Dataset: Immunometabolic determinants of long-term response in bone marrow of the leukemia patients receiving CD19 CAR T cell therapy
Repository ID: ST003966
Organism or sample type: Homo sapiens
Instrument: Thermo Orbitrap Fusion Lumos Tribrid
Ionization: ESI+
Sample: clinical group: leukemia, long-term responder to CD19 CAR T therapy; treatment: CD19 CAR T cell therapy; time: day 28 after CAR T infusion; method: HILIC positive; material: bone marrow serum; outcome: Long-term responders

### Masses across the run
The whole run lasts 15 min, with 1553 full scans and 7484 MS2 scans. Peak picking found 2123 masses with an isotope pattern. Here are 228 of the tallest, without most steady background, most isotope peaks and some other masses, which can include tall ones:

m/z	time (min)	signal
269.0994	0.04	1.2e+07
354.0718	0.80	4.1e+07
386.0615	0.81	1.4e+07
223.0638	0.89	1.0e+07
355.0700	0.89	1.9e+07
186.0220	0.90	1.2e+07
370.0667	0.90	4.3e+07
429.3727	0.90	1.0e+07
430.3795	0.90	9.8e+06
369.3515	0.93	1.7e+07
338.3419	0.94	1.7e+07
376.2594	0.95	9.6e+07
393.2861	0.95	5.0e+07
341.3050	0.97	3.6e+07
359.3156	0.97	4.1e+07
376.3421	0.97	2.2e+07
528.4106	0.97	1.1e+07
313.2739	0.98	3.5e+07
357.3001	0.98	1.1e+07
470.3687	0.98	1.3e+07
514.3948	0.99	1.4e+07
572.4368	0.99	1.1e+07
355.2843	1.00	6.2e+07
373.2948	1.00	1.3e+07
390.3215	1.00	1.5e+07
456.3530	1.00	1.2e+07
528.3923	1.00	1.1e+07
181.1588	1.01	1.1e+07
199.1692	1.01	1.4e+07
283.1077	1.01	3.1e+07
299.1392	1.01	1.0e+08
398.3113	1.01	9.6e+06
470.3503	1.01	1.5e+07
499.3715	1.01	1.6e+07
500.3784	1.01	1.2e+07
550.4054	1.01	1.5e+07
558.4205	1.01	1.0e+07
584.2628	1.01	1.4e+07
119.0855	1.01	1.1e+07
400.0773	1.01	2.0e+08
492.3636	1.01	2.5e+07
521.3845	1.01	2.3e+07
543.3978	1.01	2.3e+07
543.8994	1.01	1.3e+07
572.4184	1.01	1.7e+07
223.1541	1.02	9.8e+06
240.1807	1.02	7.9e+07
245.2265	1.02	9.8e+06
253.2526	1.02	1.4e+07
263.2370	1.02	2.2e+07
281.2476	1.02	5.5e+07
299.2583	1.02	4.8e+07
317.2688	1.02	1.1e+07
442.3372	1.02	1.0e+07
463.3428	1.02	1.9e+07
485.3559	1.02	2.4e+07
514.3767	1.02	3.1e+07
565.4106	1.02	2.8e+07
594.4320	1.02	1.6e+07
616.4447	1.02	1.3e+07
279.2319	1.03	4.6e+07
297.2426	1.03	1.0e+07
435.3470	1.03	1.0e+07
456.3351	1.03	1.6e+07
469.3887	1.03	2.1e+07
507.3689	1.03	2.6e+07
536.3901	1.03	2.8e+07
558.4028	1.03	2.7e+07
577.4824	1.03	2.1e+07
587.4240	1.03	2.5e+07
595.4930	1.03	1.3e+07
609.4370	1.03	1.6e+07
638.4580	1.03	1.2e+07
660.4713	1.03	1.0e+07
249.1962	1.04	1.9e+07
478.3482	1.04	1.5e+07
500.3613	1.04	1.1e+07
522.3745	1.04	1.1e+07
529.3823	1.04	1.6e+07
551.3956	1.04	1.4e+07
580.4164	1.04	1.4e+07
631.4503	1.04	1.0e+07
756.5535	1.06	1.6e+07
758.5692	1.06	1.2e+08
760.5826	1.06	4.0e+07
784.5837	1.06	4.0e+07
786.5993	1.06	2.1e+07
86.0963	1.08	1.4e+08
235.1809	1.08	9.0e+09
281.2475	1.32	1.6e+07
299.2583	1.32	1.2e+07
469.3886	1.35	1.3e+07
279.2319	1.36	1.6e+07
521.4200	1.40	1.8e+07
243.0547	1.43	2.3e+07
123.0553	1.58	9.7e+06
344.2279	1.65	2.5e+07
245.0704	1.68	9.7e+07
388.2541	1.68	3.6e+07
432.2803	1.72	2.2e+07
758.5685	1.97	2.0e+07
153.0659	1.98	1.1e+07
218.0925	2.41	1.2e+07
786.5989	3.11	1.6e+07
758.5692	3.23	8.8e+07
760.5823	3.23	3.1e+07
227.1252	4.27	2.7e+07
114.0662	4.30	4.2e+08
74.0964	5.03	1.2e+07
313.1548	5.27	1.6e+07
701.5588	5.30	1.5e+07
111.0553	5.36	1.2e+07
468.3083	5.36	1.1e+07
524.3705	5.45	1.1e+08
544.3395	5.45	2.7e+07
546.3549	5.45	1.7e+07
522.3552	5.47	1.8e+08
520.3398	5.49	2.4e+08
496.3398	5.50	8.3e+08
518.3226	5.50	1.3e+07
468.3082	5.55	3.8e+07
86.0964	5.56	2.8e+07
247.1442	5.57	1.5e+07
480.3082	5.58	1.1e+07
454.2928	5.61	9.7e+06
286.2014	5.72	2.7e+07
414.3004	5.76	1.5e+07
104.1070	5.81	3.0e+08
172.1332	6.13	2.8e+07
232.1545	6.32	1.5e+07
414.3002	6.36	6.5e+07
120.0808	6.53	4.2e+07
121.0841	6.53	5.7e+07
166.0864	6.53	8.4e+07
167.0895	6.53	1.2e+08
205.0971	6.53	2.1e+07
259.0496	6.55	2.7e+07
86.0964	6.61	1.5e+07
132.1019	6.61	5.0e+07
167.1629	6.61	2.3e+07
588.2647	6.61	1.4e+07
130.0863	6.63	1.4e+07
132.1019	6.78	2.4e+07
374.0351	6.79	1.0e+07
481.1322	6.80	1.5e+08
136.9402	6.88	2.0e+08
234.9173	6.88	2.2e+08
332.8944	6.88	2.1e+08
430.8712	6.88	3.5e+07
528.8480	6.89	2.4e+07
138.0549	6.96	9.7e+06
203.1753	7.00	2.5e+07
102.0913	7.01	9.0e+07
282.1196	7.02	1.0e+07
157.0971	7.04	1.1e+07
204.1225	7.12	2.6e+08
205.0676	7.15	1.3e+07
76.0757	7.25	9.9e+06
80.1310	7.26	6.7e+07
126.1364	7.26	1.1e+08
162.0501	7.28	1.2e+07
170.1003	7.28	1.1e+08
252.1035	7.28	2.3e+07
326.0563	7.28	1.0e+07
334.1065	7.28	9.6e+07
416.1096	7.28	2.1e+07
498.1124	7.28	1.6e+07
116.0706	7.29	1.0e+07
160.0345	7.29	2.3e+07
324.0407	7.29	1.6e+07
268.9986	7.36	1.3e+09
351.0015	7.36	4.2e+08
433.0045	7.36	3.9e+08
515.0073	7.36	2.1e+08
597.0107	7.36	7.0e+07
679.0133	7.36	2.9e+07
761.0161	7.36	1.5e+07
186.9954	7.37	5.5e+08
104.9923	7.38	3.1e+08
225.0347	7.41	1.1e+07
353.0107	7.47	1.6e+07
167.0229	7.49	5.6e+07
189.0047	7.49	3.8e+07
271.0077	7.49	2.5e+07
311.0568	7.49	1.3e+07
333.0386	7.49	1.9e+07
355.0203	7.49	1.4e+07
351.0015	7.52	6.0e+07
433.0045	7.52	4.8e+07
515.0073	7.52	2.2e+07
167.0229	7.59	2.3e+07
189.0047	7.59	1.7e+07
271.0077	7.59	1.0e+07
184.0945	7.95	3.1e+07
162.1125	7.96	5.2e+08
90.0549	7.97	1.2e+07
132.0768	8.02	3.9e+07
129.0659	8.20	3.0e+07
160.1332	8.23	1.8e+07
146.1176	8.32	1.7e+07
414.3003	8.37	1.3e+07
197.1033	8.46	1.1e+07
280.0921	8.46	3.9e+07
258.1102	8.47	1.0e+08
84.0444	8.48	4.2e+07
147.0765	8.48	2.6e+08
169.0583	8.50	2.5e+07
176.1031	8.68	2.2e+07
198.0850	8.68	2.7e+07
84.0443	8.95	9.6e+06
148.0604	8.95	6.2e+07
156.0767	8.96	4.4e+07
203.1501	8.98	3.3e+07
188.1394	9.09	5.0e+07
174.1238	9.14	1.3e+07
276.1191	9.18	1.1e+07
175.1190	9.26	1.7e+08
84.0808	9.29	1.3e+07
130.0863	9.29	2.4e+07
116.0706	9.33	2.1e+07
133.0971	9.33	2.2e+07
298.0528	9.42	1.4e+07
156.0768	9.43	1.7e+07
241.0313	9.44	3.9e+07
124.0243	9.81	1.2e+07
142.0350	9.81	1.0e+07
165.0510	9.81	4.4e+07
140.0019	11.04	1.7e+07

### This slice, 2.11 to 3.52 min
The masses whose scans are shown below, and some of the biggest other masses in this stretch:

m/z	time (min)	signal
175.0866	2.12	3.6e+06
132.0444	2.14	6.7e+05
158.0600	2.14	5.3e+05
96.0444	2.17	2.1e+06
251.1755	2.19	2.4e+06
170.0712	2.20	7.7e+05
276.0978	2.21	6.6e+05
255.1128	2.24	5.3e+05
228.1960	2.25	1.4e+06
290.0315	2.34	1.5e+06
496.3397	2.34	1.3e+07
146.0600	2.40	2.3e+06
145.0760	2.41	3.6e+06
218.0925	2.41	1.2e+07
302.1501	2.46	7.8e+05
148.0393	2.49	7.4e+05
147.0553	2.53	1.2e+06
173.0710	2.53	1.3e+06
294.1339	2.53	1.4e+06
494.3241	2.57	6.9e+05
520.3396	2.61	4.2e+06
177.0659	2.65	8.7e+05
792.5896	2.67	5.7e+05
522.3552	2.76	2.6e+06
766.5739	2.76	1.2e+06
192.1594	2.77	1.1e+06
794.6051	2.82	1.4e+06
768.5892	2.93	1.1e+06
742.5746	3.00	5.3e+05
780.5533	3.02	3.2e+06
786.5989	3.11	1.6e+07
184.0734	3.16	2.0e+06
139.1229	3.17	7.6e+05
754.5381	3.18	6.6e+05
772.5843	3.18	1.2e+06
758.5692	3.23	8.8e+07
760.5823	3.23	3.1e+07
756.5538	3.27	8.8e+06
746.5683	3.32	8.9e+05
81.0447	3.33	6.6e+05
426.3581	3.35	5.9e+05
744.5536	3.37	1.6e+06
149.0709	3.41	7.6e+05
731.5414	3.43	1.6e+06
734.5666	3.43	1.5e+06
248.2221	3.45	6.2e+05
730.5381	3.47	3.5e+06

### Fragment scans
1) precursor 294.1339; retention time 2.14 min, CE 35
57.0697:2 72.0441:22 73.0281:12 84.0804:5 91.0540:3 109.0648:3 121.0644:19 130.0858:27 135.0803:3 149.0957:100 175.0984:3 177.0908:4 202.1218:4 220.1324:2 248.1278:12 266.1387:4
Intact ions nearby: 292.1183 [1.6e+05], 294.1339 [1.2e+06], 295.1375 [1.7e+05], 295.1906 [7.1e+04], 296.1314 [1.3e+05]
Likely formula C15H19NO5 ([M+H]+, ion C15H20NO5+).
Peaks:
248.1278 C14H18NO3+ (loss of CH2O2)
202.1218 C13H16NO+ (loss of C2H4O4)
149.0957 C10H13O+ (loss of C5H7NO4)
130.0858 C6H12NO2+ (loss of C9H8O3)
121.0644 C8H9O+ (loss of C7H11NO4)
84.0804 C5H10N+
73.0281 C3H5O2+
72.0441 C3H6NO+

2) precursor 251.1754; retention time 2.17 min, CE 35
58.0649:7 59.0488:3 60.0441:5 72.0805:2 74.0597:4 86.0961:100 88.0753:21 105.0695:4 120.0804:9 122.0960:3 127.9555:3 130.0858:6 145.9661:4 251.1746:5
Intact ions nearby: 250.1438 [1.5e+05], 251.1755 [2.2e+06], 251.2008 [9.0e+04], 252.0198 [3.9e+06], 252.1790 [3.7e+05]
[M+H]+, C14H22N2O2, C(=O)(C[N+]([O-])(CC)CC)Nc1c(C)cccc1C, Lidocaine-N-Oxide [level 2] No standard was run, so an isomer is possible. Compound class: Organic acids and derivatives / Carboxylic acids and derivatives.
Peaks:
251.1746 precursor
130.0858 C6H12NO2+ (piece *C(=O)C[N+]([O-])(CC)CC)
122.0960 C8H12N+ (piece *Nc1c(C)cccc1C)
120.0804 C8H10N+ (piece *Nc1c(C)cccc1C)
105.0695 C8H9+ (piece *c1c(C)cccc1C)
88.0753 C4H10NO+ (piece *[N+]([O-])(CC)CC)
86.0961 C5H12N+ (loss of C9H11NO2)
74.0597 C3H8NO+ (loss of C11H15NO)
72.0805 C4H10N+ (loss of C10H13NO2)
60.0441 C2H6NO+ (loss of C12H17NO)
58.0649 C3H8N+ (loss of C11H15NO2)

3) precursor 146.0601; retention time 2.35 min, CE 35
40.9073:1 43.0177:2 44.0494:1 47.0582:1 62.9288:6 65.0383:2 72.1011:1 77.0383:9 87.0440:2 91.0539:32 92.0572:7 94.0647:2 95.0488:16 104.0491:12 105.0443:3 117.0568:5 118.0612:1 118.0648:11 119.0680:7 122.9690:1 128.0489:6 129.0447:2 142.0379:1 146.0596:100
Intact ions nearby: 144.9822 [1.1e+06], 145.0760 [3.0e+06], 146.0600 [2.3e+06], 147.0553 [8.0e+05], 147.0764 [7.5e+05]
The ion is C9H8NO+. Class: Quinolines and derivatives.
Peaks:
146.0596 precursor
128.0489 C9H6N+ (loss of H2O)
118.0648 C8H8N+ (loss of CO)
117.0568 C8H7N+•
104.0491 C7H6N+ (loss of C2H2O)
91.0539 C7H7+ (loss of C2HNO)
77.0383 C6H5+ (loss of C3H3NO)
65.0383 C5H5+ (loss of C4H3NO)
43.0177 C2H3O+ (loss of C7H5N)

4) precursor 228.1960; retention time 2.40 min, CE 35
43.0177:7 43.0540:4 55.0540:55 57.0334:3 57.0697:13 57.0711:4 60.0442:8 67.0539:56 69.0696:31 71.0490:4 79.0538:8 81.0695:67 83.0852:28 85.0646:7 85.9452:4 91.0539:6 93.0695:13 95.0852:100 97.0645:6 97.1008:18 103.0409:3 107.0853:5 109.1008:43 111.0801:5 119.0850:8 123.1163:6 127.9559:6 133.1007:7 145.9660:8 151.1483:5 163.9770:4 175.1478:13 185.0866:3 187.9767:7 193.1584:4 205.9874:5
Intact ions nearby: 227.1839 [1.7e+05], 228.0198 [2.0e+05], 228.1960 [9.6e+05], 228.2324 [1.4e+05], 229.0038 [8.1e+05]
The ion is C13H26NO2+.
Peaks:
175.1478 C13H19+ (loss of 2 H2O + NH3)
151.1483 C11H19+ (loss of C2H7NO2)
133.1007 C10H13+
123.1163 C9H15+ (loss of C4H11NO2)
119.0850 C9H11+
111.0801 C7H11O+ (loss of C6H15NO)
109.1008 C8H13+ (loss of C5H13NO2)
107.0853 C8H11+
97.1008 C7H13+ (loss of C6H13NO2)
97.0645 C6H9O+ (loss of C7H17NO)
95.0852 C7H11+ (loss of C6H15NO2)
93.0695 C7H9+
91.0539 C7H7+
85.0646 C5H9O+ (loss of C8H17NO)
83.0852 C6H11+ (loss of C7H15NO2)
81.0695 C6H9+ (loss of C7H17NO2)
79.0538 C6H7+
69.0696 C5H9+ (loss of C8H17NO2)
67.0539 C5H7+ (loss of C8H19NO2)
60.0442 C2H6NO+ (loss of C11H20O)
57.0697 C4H9+ (loss of C9H17NO2)
55.0540 C4H7+ (loss of C9H19NO2)
43.0177 C2H3O+ (loss of C11H23NO)

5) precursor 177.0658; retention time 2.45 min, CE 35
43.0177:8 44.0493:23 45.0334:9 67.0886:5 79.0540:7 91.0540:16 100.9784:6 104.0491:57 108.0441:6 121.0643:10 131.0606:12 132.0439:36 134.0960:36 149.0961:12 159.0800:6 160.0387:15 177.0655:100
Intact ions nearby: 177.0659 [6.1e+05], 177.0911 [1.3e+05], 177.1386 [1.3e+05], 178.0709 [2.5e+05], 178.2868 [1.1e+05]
Precursor loses NH3 to 160.0387, CH3NO to 132.0439, CH2O2 to 131.0606. By mass alone: 121.0643 C8H9O+, 108.0441 C6H6NO+, 104.0491 C7H6N+, 91.0540 C7H7+, 79.0540 C6H7+, 45.0334 C2H5O+, 44.0493 C2H6N+, 43.0177 C2H3O+. Possible markers: 91.0540 (benzyl or tropylium). Formula: undetermined. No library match.

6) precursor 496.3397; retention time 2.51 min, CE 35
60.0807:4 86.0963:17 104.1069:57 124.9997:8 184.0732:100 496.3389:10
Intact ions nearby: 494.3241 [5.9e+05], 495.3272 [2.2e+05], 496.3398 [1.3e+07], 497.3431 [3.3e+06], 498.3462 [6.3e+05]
Lipid: LPC 16:0 (C24H50NO7P, [M+H]+).
Peaks:
496.3389 precursor
184.0732 C5H15NO4P+
124.9997 C2H6O4P+
104.1069 C5H14NO+
86.0963 C5H12N+
60.0807 C3H10N+

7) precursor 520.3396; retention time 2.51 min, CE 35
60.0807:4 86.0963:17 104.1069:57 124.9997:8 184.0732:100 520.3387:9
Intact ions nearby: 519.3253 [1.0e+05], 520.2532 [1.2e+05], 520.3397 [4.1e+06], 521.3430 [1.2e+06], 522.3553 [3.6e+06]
lysophosphatidylcholine; LPC 18:2; C26H50NO7P; [M+H]+.
Peaks:
520.3387 precursor
184.0732 C5H15NO4P+
124.9997 C2H6O4P+
104.1069 C5H14NO+
86.0963 C5H12N+
60.0807 C3H10N+

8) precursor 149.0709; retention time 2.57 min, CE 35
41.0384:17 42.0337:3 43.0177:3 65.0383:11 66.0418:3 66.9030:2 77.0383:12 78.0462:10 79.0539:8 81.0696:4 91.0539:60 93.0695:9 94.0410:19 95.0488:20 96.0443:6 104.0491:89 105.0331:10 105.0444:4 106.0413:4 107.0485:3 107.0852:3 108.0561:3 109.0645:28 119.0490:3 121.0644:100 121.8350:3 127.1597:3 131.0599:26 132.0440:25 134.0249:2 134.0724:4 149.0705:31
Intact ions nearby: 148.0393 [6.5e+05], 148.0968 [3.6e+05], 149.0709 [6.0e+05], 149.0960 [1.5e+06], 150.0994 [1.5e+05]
The ion is C8H9N2O+. The spectrum may be mixed.
Peaks:
149.0705 precursor
132.0440 C8H6NO+ (loss of NH3)
131.0599 C8H7N2+ (loss of H2O)
109.0645 C7H9O+ (loss of CN2)
105.0331 C7H5O+ (loss of CH4N2)
104.0491 C7H6N+ (loss of CH3NO)
95.0488 C6H7O+ (loss of C2H2N2)
94.0410 C6H6O+•
93.0695 C7H9+ (loss of CN2O)
91.0539 C7H7+ (loss of CH2N2O)
79.0539 C6H7+ (loss of C2H2N2O)
78.0462 C6H6+•
77.0383 C6H5+ (loss of C2H4N2O)
65.0383 C5H5+ (loss of C3H4N2O)
41.0384 C3H5+ (loss of C5H4N2O)

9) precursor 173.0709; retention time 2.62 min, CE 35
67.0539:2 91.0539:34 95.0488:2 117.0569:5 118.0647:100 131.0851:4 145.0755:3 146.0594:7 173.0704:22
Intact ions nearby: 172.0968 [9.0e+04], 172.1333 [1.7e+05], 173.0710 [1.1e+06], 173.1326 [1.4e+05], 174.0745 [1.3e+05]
Likely formula C10H8N2O ([M+H]+, ion C10H9N2O+).
Peaks:
173.0704 precursor
146.0594 C9H8NO+ (loss of HCN)
118.0647 C8H8N+ (loss of C2HNO)
91.0539 C7H7+ (loss of C3H2N2O)

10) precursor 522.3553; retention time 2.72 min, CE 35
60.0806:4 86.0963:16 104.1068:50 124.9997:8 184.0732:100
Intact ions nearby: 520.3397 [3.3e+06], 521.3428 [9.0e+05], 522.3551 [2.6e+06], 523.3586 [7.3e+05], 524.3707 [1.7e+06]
Level 3: LPC 18:1 | C26H52NO7P | [M+H]+. The chain is known only by its carbons and double bonds.
Peaks:
184.0732 C5H15NO4P+
124.9997 C2H6O4P+
104.1068 C5H14NO+
86.0963 C5H12N+

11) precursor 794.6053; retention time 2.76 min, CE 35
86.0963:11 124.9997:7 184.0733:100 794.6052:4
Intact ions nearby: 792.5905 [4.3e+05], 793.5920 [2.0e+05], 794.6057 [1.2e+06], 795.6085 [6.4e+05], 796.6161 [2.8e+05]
[M+H]+ of PC O-38:5, C46H84NO7P (rule-based lipid annotation).
Peaks:
794.6052 precursor
184.0733 C5H15NO4P+
124.9997 C2H6O4P+
86.0963 C5H12N+

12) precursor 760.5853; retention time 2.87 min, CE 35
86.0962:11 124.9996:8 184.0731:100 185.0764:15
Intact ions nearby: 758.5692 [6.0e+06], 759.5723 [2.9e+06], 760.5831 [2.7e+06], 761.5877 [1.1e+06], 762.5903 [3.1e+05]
Level 3: PC 34:1 | C42H82NO8P | [M+H]+.
Peaks:
184.0731 C5H15NO4P+
124.9996 C2H6O4P+
86.0962 C5H12N+

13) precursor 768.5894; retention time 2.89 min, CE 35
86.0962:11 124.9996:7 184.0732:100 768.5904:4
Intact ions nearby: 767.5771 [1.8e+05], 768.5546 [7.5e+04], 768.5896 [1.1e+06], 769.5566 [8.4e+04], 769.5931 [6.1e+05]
[M+H]+ of PC O-36:4, C44H82NO7P (rule-based lipid annotation). Sum composition; the individual chains are not resolved.
Peaks:
768.5904 precursor
184.0732 C5H15NO4P+
124.9996 C2H6O4P+
86.0962 C5H12N+

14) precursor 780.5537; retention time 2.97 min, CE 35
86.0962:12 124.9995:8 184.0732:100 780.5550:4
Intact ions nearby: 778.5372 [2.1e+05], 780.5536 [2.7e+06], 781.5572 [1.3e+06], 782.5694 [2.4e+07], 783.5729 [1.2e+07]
Likely formula C44H78NO8P ([M+H]+, ion C44H79NO8P+). Class: Glycerophospholipids.
Peaks:
780.5550 precursor
184.0732 C5H15NO4P+
124.9995 C2H6O4P+
86.0962 C5H12N+

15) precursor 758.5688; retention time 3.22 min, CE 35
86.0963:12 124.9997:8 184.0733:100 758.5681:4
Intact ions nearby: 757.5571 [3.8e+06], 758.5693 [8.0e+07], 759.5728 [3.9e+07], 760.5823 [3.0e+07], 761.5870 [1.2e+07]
Lipid PC 34:2 (C42H80NO8P, [M+H]+); chains and positions are not fixed.
Peaks:
758.5681 precursor
184.0733 C5H15NO4P+
124.9997 C2H6O4P+
86.0963 C5H12N+

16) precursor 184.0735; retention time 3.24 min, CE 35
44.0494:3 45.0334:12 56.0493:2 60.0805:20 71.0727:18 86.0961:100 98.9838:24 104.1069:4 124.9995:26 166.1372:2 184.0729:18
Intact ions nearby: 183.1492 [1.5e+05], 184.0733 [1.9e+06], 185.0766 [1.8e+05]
The ion is C5H15NO4P+. Possibly formed in the source.
Peaks:
184.0729 precursor
124.9995 C2H6O4P+ (loss of C3H9N)
98.9838 H4O4P+ (loss of C5H11N)
86.0961 C5H12N+ (loss of H3PO4)
60.0805 C3H10N+ (loss of C2H5O4P)
45.0334 C2H5O+ (loss of C3H10NO3P)

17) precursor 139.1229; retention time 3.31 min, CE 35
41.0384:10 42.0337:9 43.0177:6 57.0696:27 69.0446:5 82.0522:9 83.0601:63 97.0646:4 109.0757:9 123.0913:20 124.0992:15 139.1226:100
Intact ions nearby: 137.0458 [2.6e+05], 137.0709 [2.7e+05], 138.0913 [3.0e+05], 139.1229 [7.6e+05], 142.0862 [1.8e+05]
The ion is C8H15N2+.
Peaks:
139.1226 precursor
123.0913 C7H11N2+ (loss of CH4)
109.0757 C6H9N2+ (loss of C2H6)
83.0601 C4H7N2+ (loss of C4H8)
69.0446 C3H5N2+ (loss of C5H10)
57.0696 C4H9+ (loss of C4H6N2)
42.0337 C2H4N+ (loss of C6H11N)
41.0384 C3H5+ (loss of C5H10N2)

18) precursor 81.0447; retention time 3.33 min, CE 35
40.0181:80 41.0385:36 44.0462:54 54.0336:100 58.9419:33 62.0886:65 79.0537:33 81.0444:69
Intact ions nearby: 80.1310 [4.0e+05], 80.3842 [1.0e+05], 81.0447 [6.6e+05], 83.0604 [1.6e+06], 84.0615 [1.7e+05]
Tentative composition C4H5N2+. The call may need more than this one scan.
Peaks:
81.0444 precursor
54.0336 C3H4N+ (loss of HCN)
41.0385 C3H5+ (loss of CN2)
40.0181 C2H2N+ (loss of C2H3N)

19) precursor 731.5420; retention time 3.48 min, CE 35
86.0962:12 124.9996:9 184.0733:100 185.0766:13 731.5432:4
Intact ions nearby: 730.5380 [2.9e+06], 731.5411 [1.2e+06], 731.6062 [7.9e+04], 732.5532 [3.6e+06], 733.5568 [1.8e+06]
The ion is C40H77NO8P+. Class: Glycerophospholipids. The selected precursor is its M+1 isotope peak.

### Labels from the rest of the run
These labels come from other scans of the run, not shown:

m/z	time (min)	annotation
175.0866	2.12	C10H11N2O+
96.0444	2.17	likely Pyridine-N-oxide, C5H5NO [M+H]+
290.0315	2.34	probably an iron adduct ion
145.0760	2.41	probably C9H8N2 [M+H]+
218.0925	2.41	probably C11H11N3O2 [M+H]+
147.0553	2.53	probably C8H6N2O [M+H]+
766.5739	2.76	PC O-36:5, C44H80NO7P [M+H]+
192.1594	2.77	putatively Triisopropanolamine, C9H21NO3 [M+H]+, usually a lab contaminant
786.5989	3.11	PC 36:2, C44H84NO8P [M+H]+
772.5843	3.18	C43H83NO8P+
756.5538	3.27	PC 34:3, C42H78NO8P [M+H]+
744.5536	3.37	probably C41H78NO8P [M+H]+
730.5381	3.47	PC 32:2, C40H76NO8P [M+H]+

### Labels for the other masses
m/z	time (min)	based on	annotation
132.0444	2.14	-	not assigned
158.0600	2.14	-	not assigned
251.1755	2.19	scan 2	putatively Lidocaine-N-Oxide, C14H22N2O2 [M+H]+
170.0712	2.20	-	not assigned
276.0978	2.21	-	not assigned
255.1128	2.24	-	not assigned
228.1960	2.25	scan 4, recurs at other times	C13H26NO2+ (perhaps background, or a peak's tail)
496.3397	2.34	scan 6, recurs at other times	LPC 16:0, C24H50NO7P [M+H]+ (perhaps background, or a peak's tail)
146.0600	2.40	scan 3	C9H8NO+
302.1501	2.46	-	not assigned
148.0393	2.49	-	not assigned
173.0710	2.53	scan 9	probably C10H8N2O [M+H]+
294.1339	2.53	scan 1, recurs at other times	probably C15H19NO5 [M+H]+ (perhaps background, or a peak's tail)
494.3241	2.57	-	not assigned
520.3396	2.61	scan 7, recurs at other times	LPC 18:2, C26H50NO7P [M+H]+ (perhaps background, or a peak's tail)
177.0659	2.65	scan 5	not assigned
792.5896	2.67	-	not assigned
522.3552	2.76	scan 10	LPC 18:1, C26H52NO7P [M+H]+
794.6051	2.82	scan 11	PC O-38:5, C46H84NO7P [M+H]+
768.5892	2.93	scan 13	PC O-36:4, C44H82NO7P [M+H]+
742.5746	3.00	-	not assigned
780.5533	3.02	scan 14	probably C44H78NO8P [M+H]+
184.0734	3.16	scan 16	C5H15NO4P+
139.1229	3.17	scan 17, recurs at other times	C8H15N2+ (perhaps background, or a peak's tail)
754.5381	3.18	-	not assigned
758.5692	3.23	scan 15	PC 34:2, C42H80NO8P [M+H]+
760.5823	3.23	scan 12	PC 34:1, C42H82NO8P [M+H]+
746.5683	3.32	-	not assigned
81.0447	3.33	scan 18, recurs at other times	tentatively C4H5N2+ (perhaps background, or a peak's tail)
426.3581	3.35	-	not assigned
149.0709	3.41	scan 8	C8H9N2O+ (the spectrum may be mixed)
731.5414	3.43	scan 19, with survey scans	probably an isotope peak of 730.5381
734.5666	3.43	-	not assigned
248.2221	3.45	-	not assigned